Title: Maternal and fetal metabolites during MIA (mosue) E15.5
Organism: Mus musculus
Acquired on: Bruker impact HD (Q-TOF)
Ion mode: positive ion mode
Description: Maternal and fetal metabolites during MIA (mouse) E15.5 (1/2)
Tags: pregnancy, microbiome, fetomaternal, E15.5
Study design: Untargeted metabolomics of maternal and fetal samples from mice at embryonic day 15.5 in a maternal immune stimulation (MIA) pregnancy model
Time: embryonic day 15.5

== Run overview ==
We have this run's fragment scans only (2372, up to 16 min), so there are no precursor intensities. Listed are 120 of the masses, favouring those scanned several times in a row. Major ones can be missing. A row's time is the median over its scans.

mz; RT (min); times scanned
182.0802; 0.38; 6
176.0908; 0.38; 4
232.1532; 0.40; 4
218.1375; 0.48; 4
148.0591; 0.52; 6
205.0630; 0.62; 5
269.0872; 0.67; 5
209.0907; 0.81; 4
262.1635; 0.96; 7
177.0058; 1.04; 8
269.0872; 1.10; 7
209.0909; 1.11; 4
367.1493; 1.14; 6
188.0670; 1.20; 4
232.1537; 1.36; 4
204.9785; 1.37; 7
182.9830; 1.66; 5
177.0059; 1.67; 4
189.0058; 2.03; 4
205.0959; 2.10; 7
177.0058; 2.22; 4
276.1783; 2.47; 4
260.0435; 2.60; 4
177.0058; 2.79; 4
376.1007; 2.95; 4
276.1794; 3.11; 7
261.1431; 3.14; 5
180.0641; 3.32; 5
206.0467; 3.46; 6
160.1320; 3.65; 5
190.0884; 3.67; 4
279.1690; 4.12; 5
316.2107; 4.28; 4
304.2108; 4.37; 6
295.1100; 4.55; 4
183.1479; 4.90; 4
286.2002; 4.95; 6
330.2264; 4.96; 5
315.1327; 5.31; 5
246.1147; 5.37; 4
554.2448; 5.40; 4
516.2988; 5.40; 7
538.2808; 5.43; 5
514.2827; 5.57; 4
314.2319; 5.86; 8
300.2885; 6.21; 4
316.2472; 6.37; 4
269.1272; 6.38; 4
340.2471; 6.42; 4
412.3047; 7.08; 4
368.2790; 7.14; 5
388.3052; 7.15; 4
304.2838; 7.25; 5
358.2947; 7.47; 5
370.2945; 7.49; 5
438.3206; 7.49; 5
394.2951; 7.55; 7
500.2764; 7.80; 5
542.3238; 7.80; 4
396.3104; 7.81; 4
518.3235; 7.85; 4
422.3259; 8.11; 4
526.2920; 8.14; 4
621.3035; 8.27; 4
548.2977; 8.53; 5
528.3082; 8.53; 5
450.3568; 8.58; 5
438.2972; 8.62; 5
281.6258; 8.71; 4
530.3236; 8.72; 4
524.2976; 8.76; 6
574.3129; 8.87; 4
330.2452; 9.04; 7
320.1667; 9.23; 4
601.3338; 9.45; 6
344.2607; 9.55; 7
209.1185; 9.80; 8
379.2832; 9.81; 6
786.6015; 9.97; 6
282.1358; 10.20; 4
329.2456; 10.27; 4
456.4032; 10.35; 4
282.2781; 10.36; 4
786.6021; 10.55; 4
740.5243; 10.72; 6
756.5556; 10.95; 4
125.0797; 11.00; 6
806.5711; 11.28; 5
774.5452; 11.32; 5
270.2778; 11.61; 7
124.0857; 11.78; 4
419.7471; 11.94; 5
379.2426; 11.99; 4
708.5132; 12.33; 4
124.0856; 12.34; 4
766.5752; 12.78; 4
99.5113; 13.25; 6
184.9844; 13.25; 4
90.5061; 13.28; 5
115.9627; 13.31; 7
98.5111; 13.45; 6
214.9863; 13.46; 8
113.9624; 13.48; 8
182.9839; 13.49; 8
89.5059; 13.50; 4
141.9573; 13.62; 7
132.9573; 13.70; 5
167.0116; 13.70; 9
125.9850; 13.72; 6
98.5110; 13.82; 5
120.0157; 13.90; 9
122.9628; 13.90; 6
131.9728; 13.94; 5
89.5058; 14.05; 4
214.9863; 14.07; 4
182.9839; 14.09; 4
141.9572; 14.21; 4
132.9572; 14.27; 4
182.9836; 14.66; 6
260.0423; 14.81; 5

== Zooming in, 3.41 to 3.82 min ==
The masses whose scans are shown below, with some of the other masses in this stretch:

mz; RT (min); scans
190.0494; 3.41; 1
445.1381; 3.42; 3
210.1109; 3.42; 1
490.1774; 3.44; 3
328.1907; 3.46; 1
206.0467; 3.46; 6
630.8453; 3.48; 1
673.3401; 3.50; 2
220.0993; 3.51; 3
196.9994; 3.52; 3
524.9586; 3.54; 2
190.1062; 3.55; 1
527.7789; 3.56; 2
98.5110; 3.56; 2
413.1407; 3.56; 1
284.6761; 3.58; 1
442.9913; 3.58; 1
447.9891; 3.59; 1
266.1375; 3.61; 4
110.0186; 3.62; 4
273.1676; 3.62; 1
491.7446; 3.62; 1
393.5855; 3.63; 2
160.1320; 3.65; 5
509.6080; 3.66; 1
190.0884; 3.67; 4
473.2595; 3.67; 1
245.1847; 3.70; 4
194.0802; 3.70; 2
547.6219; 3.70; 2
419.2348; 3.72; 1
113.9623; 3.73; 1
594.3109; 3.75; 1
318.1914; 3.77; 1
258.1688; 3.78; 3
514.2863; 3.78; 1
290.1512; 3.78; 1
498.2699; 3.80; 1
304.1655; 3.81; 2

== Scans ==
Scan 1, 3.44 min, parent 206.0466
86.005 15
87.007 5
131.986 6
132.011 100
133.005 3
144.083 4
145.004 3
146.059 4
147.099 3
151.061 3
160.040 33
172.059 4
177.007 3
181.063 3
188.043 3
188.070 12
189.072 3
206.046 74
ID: Ion C7H12NO4S+, likely [M+H]+ of C7H11NO4S; structure open. (p = 0.90). Likely class: Carboxylic acids and derivatives.
Peak formulas, by exact mass:
  86.005 C3H4NS+
  132.011 C4H6NO2S+
  160.040 C6H10NO2S+
  206.046 C7H12NO4S+ precursor
Ranked candidates for C7H11NO4S [M+H]+:
  2-ethoxycarbonyl-1,3-thiazolidine-4-carboxylic acid, CCOC(=O)C1NC(C(=O)O)CS1 (18%)
  CC(C(=O)O)C1NC(C(=O)O)CS1 (in silico) (9%)
  not listed (73%)

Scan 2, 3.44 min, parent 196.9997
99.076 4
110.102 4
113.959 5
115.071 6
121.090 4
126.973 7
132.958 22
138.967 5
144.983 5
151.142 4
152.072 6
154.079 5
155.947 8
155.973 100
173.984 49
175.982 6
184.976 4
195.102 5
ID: Likely inorganic or metal-containing ion. (p = 0.80)

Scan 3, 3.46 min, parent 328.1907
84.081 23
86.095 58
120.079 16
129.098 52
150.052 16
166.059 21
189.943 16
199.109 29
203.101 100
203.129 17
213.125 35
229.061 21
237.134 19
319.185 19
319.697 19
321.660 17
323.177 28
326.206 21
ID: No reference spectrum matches. No confident formula. Fragments with one fitting formula: 86.095 C5H12N+, 84.081 C5H10N+. Commonly read as 86.095 (leucine or isoleucine immonium), 84.081 (lysine or pipecolate immonium), though other structures fit.

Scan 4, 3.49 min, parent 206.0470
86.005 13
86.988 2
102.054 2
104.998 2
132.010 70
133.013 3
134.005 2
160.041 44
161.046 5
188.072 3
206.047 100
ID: Ion C7H12NO4S+, likely [M+H]+ of C7H11NO4S; structure open. (p = 0.94). Likely class: Carboxylic acids and derivatives.
Peak formulas, by exact mass:
  86.005 C3H4NS+
  132.010 C4H6NO2S+
  160.041 C6H10NO2S+
  206.047 C7H12NO4S+ precursor
Ranked candidates for C7H11NO4S [M+H]+:
  2-ethoxycarbonyl-1,3-thiazolidine-4-carboxylic acid, CCOC(=O)C1NC(C(=O)O)CS1 (18%)
  CC(C(=O)O)C1NC(C(=O)O)CS1 (in silico) (9%)
  not listed (73%)

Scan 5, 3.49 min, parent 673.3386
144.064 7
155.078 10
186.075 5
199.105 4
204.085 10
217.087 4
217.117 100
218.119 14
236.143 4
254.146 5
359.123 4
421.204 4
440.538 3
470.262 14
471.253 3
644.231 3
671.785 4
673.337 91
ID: Ion C29H49N6O12+, likely [M+H]+ of C29H48N6O12; structure open. (p = 0.86). Likely class: Polypeptides.
Peak formulas, by exact mass:
  144.064 C6H10NO3+
  470.262 C26H36N3O5+
  673.337 C29H49N6O12+ precursor
Ranked candidates for C29H48N6O12 [M+H]+:
  CC(=O)NC1C(OC(C)C(NC(=O)C2CCCN2C(=O)C(NC(=O)C2CCCN2C(=O)CN)C(C)C)C(=O)O)OC(CO)C(O)C1O (in silico) (15%)
  not listed (85%)

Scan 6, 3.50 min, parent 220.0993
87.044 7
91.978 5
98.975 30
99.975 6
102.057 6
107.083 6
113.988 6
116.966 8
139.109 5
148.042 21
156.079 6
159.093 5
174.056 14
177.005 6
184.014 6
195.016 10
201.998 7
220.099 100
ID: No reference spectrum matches. Ranked ion formulas (unconfirmed): C9H18NO3S+ 0.35. Precursor loses C2H6O to 174.056. Fragments with one fitting formula: 87.044 C4H7O2+.

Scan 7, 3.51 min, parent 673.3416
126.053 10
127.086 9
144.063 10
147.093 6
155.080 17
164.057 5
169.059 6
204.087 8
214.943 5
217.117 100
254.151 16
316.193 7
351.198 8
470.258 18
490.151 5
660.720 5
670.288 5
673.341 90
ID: Ion C29H49N6O12+, likely [M+H]+ of C29H48N6O12; structure open. (p = 0.83). Likely class: Polypeptides. A better scan would help confirm this.
Peak formulas, by exact mass:
  126.053 C6H8NO2+
  127.086 C6H11N2O+
  144.063 C6H10NO3+
  155.080 C7H11N2O2+
  169.059 C7H9N2O3+
  204.087 C9H10N5O+
  254.151 C17H20NO+
  316.193 C13H26N5O4+
  470.258 C21H36N5O7+
  673.341 C29H49N6O12+ precursor
Ranked candidates for C29H48N6O12 [M+H]+:
  CC(=O)NC1C(OC(C)C(NC(=O)C2CCCN2C(=O)C(NC(=O)C2CCCN2C(=O)CN)C(C)C)C(=O)O)OC(CO)C(O)C1O (in silico) (12%)
  not listed (88%)

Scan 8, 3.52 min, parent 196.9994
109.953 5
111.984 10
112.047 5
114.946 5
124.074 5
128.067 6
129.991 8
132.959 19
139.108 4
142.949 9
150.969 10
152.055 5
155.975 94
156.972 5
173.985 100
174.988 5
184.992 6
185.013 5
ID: Likely inorganic or metal-containing ion. (p = 0.80)

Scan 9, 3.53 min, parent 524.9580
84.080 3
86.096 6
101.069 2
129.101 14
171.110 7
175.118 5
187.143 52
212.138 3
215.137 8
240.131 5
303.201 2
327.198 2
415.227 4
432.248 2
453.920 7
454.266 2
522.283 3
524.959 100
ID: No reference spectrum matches. No confident formula. Fragments with one fitting formula: 86.096 C5H12N+, 84.080 C5H10N+.

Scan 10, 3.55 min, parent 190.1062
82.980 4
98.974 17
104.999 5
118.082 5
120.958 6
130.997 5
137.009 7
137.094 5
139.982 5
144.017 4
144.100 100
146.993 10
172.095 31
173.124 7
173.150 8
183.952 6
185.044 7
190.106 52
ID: Composition C8H16NO4+; not identified further. (p = 0.93). Likely class: Carboxylic acids and derivatives.
Peak formulas, by exact mass:
  144.100 C7H14NO2+
  172.095 C8H14NO3+
  190.106 C8H16NO4+ precursor

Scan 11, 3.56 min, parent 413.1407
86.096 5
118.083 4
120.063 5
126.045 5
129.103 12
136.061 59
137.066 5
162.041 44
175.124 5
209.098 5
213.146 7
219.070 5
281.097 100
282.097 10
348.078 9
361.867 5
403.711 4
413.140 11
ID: Likely N6-Threonylcarbamoyladenosine, CC(O)C(NC(=O)Nc1ncnc2c1ncn2C1OC(CO)C(O)C1O)C(=O)O or a close isomer (C15H20N6O8, [M+H]+). (p = 0.87). Likely class: Purine nucleosides.
Peak formulas, by exact mass:
  86.096 C5H12N+
  136.061 C5H6N5+
  219.070 C6H11N4O5+
  281.097 C10H13N6O4+
  282.097 C14H12N5O2+
  413.140 C15H21N6O8+ precursor
Ranked candidates for C15H20N6O8 [M+H]+:
  N6-Threonylcarbamoyladenosine, CC(O)C(NC(=O)Nc1ncnc2c1ncn2C1OC(CO)C(O)C1O)C(=O)O (38%)
  CC(O)C(NC(=O)N(c1ncnc2nc[nH]c12)C1OC(CO)C(O)C1O)C(=O)O (5%)
  CC(O)C(NC(=O)Nc1ncnc2nc[nH]c12)C(=O)OC1OC(CO)C(O)C1O (3%)
  not listed (54%)

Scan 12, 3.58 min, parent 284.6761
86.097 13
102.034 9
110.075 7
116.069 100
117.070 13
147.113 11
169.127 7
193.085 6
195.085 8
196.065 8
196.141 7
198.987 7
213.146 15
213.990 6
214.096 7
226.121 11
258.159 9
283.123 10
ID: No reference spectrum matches. No confident formula.

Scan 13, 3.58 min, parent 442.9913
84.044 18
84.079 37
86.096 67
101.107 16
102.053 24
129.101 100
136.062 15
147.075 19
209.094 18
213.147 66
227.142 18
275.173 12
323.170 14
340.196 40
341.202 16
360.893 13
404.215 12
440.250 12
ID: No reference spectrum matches. No confident formula. Fragments with one fitting formula: 102.053 C4H8NO2+, 101.107 C5H13N2+, 86.096 C5H12N+, 84.079 C5H10N+, 84.044 C4H6NO+. Commonly read as 86.096 (leucine or isoleucine immonium), 84.079 (lysine or pipecolate immonium), 84.044 (glutamate or glutamine fragment), though other structures fit.

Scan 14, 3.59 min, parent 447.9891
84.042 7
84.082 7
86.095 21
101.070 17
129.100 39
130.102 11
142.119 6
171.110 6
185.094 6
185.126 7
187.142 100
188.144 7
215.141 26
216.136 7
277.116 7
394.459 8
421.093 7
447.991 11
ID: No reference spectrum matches. No confident formula. Fragments with one fitting formula: 101.070 C4H9N2O+, 86.095 C5H12N+. Commonly read as 86.095 (leucine or isoleucine immonium), though other structures fit.

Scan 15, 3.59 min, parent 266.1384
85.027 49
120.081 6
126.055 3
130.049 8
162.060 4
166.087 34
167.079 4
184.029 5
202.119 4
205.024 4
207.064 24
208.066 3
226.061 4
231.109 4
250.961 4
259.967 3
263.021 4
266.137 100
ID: Tentative composition C14H20NO4+. (p = 0.80).
Peak formulas, by exact mass:
  85.027 C4H5O2+
  120.081 C8H10N+
  126.055 C6H8NO2+
  130.049 C5H8NO3+
  207.064 C11H11O4+
  266.137 C14H20NO4+ precursor

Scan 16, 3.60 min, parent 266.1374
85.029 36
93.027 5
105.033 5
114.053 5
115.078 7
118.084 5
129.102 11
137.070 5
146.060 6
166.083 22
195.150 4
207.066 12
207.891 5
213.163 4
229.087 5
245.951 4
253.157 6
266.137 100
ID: Tentative composition C14H20NO4+.

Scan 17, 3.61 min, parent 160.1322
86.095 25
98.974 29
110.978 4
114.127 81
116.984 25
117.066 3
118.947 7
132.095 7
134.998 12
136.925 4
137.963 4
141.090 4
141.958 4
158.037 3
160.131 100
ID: Composition C8H18NO2+; not identified further. A better scan would help confirm this. (p = 0.96).
Peak formulas, by exact mass:
  86.095 C5H12N+
  114.127 C7H16N+
  160.131 C8H18NO2+ precursor

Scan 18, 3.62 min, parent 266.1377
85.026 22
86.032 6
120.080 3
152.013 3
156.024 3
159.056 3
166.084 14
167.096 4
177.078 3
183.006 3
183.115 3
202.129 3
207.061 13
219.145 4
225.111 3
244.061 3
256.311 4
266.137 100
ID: Tentative composition C14H20NO4+.

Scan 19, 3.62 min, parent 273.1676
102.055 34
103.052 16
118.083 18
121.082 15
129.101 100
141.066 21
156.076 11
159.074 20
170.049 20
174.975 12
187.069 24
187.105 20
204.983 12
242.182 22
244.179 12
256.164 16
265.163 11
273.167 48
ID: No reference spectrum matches. No confident formula.

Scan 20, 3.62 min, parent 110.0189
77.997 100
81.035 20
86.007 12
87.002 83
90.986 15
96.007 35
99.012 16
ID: Likely inorganic or metal-containing ion. (p = 0.81)

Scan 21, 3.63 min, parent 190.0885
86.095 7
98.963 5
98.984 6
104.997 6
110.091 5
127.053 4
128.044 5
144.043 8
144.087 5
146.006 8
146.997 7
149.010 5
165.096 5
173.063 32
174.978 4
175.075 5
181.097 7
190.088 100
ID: Tentative composition C8H16NO2S+.

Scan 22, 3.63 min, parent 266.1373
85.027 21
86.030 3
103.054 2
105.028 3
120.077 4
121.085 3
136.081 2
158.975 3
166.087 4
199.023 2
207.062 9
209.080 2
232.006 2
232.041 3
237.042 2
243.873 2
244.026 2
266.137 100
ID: Composition C14H20NO4+; not identified further. (p = 0.97).
Peak formulas, by exact mass:
  85.027 C4H5O2+
  103.054 C8H7+
  121.085 C5H13O3+
  209.080 C11H13O4+
  266.137 C14H20NO4+ precursor

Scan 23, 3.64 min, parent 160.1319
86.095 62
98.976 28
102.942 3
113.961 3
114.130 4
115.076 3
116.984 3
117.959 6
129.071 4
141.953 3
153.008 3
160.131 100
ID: Composition C8H18NO2+; not identified further. A better scan would help confirm this. (p = 0.97).
Peak formulas, by exact mass:
  86.095 C5H12N+
  160.131 C8H18NO2+ precursor

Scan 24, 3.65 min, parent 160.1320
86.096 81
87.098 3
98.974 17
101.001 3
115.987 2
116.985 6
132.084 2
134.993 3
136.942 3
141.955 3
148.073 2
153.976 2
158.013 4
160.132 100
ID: Composition C8H18NO2+; not identified further. (p = 0.99).
Peak formulas, by exact mass:
  86.096 C5H12N+
  160.132 C8H18NO2+ precursor

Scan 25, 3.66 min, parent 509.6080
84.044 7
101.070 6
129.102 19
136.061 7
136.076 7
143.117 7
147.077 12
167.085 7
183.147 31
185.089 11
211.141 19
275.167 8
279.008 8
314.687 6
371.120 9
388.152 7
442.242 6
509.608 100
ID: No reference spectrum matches. No confident formula. Fragments with one fitting formula: 136.076 C8H10NO+, 101.070 C4H9N2O+, 84.044 C4H6NO+. Commonly read as 136.076 (tyrosine immonium), 84.044 (glutamate or glutamine fragment), though other structures fit.

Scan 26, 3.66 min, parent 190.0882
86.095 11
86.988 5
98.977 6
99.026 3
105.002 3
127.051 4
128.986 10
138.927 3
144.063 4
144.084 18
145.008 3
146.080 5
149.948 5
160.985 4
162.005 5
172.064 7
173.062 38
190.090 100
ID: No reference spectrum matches. No confident formula. Fragments with one fitting formula: 86.095 C5H12N+. Commonly read as 86.095 (leucine or isoleucine immonium), though other structures fit.

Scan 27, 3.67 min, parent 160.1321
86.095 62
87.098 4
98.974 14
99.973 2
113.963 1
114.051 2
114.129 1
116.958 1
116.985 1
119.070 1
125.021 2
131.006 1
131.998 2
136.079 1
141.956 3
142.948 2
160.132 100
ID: Composition C8H18NO2+; not identified further. A better scan would help confirm this. (p = 0.97).
Peak formulas, by exact mass:
  86.095 C5H12N+
  160.132 C8H18NO2+ precursor

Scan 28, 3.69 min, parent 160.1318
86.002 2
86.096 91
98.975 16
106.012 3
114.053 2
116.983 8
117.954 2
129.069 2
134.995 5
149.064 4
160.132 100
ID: Composition C8H18NO2+; not identified further. (p = 0.99).
Peak formulas, by exact mass:
  86.096 C5H12N+
  160.132 C8H18NO2+ precursor

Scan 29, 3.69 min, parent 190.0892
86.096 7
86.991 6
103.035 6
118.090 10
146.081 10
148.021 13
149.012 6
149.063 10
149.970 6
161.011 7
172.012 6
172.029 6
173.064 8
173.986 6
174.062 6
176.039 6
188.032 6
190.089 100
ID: Tentative composition C8H16NO2S+. This spectrum alone may not be enough to confirm it.

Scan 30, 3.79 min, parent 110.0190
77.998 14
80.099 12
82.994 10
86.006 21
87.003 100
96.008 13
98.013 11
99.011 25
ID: Likely inorganic or metal-containing ion. (p = 0.81)

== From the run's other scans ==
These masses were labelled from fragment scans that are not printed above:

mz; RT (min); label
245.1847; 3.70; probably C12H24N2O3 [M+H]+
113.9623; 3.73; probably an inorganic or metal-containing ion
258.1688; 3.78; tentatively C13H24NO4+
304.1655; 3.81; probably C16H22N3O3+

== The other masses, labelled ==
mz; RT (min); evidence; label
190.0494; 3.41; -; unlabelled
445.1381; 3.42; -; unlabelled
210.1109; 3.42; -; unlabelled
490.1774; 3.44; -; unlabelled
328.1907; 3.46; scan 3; unlabelled
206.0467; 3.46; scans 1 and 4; probably C7H11NO4S [M+H]+
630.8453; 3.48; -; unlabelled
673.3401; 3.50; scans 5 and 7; probably C29H48N6O12 [M+H]+
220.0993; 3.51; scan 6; unlabelled
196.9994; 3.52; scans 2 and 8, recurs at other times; probably an inorganic or metal-containing ion (perhaps background, or a peak's tail)
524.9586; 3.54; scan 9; unlabelled
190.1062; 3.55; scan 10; C8H16NO4+
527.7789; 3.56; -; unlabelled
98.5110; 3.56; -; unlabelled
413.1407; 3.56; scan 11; likely N6-Threonylcarbamoyladenosine or an isomer, C15H20N6O8 [M+H]+
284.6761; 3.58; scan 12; unlabelled
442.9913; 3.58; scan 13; unlabelled
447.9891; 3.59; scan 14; unlabelled
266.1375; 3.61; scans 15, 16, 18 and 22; tentatively C14H20NO4+
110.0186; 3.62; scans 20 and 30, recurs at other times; probably an inorganic or metal-containing ion (perhaps background, or a peak's tail)
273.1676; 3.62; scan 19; unlabelled
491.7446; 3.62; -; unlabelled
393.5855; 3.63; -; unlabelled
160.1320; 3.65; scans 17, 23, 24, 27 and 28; probably C8H18NO2+
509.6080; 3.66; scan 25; unlabelled
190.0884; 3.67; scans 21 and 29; tentatively C8H16NO2S+
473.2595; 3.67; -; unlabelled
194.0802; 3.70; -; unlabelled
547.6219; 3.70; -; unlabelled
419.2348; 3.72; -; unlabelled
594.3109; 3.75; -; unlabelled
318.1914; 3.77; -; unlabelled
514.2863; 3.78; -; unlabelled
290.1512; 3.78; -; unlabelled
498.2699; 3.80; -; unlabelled